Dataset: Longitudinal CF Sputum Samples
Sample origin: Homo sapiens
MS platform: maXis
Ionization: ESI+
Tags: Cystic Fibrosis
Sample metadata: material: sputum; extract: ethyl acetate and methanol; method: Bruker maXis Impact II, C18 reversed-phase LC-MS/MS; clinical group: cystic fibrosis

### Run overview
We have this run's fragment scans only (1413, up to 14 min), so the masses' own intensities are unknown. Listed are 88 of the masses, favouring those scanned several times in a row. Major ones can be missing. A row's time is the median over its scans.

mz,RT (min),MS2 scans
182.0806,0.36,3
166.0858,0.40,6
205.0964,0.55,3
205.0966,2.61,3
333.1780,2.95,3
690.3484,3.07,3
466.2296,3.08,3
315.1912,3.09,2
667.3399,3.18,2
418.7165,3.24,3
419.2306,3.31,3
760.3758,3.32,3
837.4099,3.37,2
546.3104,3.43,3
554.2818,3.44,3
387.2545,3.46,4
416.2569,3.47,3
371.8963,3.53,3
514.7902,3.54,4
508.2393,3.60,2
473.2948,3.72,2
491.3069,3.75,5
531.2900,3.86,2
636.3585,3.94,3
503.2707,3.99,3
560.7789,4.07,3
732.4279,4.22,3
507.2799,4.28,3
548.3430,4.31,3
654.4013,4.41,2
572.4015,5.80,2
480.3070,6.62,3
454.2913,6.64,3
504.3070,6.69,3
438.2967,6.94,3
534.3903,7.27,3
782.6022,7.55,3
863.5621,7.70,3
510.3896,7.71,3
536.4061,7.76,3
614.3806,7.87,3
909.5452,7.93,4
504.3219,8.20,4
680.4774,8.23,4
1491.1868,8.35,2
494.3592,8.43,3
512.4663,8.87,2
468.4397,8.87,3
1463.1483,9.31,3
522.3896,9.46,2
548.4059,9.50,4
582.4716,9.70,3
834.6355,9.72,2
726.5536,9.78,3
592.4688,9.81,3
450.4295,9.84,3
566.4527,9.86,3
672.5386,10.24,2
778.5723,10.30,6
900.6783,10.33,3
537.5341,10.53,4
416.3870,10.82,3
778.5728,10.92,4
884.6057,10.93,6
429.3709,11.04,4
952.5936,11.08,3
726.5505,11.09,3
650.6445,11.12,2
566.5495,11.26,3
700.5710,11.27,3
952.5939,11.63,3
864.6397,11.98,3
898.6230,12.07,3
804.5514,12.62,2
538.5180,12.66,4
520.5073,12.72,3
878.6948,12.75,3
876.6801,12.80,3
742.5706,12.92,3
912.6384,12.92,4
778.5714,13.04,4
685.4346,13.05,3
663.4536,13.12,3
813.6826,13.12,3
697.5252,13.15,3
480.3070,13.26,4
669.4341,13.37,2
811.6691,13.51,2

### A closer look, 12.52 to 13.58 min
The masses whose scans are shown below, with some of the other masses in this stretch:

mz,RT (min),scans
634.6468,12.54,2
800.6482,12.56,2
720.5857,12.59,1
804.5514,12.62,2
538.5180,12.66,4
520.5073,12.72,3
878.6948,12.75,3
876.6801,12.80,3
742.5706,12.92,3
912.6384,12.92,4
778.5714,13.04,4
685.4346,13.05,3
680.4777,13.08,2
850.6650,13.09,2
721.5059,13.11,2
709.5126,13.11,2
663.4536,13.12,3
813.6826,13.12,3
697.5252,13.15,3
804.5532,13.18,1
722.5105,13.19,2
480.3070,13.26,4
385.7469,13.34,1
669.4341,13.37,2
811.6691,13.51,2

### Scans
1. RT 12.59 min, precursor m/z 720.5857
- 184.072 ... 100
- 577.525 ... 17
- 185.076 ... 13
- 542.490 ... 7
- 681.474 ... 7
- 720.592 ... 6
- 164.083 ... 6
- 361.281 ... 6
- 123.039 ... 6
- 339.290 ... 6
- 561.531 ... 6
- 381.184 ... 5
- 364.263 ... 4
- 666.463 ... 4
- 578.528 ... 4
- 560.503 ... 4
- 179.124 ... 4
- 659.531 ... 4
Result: Level 3: PC O-32:0 | C40H82NO7P | [M+H]+.
Peak formulas, by exact mass: 720.592 C40H83NO7P+ precursor; 339.290 C21H39O3+

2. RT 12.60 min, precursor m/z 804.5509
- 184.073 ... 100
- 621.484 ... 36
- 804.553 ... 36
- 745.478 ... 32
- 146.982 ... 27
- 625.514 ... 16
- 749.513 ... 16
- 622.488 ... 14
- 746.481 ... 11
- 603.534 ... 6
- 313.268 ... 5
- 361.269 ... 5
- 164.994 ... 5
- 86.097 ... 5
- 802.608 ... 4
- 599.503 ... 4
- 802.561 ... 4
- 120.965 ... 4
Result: Composition C44H80NNaO8P+; not identified further. Confidence 0.98.
Peak formulas, by exact mass: 804.553 C44H80NNaO8P+ precursor; 745.478 C41H71NaO8P+ (loss of C3H9N); 603.534 C39H71O4+; 599.503 C39H67O4+; 146.982 C2H5NaO4P+; 86.097 C5H12N+

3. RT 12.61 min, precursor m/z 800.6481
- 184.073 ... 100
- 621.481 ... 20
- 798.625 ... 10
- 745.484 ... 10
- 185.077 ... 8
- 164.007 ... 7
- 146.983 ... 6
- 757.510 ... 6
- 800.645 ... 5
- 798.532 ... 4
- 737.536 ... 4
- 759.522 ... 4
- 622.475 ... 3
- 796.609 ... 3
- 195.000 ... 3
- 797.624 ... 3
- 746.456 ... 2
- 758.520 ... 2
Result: Likely formula C46H90NO7P ([M+H]+, ion C46H91NO7P+). Confidence 0.92.
Peak formulas, by exact mass: 800.645 C46H91NO7P+ precursor; 146.983 C4H4O4P+

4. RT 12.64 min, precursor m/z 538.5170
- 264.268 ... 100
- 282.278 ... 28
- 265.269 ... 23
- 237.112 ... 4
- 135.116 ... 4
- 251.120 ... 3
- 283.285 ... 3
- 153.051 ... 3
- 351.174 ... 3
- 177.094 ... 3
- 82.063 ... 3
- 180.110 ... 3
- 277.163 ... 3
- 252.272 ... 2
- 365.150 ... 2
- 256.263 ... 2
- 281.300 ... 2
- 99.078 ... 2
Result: Fragments are those of a ceramide. Mass fits Cer 18:1;O2/16:0, C34H67NO3, as [M+H]+. Double-bond positions are not determined.
Peak formulas, by exact mass: 282.278 C18H36NO+; 264.268 C18H34N+

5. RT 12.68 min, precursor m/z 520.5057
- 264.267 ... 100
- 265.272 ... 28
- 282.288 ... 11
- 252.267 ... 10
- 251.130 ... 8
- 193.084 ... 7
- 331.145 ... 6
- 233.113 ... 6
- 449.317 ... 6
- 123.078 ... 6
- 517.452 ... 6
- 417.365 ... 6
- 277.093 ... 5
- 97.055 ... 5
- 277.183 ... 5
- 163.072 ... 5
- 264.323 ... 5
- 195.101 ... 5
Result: [M+H-H2O]+ of Cer 18:1;O2/16:0, C34H67NO3 (rule-based lipid annotation). Double-bond positions are not determined.
Peak formulas, by exact mass: 264.267 C18H34N+; 252.267 C17H34N+

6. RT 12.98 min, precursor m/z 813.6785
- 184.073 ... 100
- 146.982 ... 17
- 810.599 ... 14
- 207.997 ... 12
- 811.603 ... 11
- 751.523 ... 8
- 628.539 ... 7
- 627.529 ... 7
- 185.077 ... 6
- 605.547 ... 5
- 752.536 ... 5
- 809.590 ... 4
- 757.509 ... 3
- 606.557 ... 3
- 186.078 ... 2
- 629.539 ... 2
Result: Likely formula C47H93N2O6P ([M+H]+, ion C47H94N2O6P+). Confidence 0.92.
Peak formulas, by exact mass: 628.539 C37H75NO4P+ (loss of C10H19NO2)

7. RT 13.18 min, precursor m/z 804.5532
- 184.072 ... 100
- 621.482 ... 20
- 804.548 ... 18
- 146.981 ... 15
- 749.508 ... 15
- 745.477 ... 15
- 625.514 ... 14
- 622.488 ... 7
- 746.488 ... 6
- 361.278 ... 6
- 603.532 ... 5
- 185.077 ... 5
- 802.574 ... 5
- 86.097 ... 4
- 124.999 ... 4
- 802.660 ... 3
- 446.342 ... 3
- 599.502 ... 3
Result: [M+H]+ of PC 38:7, C46H78NO8P. Confidence 0.91.
Peak formulas, by exact mass: 804.548 C46H79NO8P+ precursor; 749.508 C43H74O8P+ (loss of C3H5N); 745.477 C43H70O8P+ (loss of C3H9N); 621.482 C34H70O7P+ (loss of C12H9NO); 603.532 C39H71O4+; 86.097 C5H12N+

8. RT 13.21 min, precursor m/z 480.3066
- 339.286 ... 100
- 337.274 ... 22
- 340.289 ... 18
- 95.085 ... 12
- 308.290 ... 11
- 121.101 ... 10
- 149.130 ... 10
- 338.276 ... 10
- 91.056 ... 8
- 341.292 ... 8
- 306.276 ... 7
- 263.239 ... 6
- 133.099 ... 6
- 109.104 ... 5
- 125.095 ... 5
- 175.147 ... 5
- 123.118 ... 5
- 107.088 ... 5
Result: LPE 18:1, C23H46NO7P, [M+H]+; lysophosphatidylethanolamine by its class-specific fragments. The chain is known only by its carbons and double bonds.
Peak formulas, by exact mass: 337.274 C21H37O3+; 175.147 C13H19+; 125.095 C8H13O+; 121.101 C9H13+; 95.085 C7H11+

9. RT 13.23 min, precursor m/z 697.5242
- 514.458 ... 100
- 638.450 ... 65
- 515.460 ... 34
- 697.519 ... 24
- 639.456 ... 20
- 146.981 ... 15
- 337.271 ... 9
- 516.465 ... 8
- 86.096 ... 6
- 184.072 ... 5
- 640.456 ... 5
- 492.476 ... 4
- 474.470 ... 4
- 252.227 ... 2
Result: Composition C37H75N2NaO6P+; not identified further. Confidence 0.99. Class: Sphingolipids.
Peak formulas, by exact mass: 697.519 C37H75N2NaO6P+ precursor; 638.450 C34H66NNaO6P+ (loss of C3H9N); 514.458 C32H61NNaO2+ (loss of C5H14NO4P); 492.476 C32H62NO2+; 337.271 C19H38NaO3+; 146.981 C2H5NaO4P+; 86.096 C5H12N+

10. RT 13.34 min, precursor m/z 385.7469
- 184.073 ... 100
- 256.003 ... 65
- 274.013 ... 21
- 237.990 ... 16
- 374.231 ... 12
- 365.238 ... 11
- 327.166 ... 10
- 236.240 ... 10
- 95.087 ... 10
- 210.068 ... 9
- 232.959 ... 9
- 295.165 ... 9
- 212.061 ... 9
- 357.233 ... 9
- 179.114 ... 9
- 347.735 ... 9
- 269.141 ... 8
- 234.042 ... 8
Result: Unknown.

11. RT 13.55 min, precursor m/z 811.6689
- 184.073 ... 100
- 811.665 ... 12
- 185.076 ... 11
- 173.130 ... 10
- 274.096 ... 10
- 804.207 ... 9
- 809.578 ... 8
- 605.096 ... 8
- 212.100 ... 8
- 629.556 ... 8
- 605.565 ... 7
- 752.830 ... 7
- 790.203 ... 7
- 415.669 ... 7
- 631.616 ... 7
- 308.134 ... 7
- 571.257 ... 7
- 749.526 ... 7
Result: sphingomyelin; SM 42:3;O2; C47H91N2O6P; [M+H]+. Sum composition; the individual chains are not resolved.
Peak formulas, by exact mass: 811.665 C47H92N2O6P+ precursor; 274.096 C12H19O5P+•

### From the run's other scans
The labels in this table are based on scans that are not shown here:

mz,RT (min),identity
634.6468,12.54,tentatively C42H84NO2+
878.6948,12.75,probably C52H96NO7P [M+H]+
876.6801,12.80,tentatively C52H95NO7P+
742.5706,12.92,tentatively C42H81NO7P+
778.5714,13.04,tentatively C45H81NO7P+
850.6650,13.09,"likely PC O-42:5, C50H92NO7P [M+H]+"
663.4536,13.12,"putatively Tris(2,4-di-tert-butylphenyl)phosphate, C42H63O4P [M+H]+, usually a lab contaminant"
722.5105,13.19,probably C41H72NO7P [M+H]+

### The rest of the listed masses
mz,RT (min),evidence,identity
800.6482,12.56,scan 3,probably C46H90NO7P [M+H]+
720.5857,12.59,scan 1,"PC O-32:0, C40H82NO7P [M+H]+"
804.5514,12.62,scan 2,C44H80NNaO8P+
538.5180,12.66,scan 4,"Cer 18:1;O2/16:0, C34H67NO3 [M+H]+"
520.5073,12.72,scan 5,"Cer 18:1;O2/16:0, C34H67NO3 [M+H-H2O]+"
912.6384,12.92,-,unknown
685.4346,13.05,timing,"probably [M+Na]+ of the molecule that gives 663.4536 (putatively Tris(2,4-di-tert-butylphenyl)phosphate), usually a lab contaminant"
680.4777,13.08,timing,"probably [M+NH4]+ of the molecule that gives 663.4536 (putatively Tris(2,4-di-tert-butylphenyl)phosphate), usually a lab contaminant"
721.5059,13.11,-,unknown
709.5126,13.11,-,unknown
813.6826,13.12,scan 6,probably C47H93N2O6P [M+H]+
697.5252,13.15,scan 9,C37H75N2NaO6P+
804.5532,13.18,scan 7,"PC 38:7, C46H78NO8P [M+H]+"
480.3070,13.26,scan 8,"LPE 18:1, C23H46NO7P [M+H]+"
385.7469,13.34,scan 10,unknown
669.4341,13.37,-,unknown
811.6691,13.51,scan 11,"SM 42:3;O2, C47H91N2O6P [M+H]+"

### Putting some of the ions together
- At 13.12 min, 3 masses probably come from one molecule, putatively Tris(2,4-di-tert-butylphenyl)phosphate (C42H63O4P), usually a lab contaminant: 663.4536 [M+H]+, 685.4346 [M+Na]+ and 680.4777 [M+NH4]+.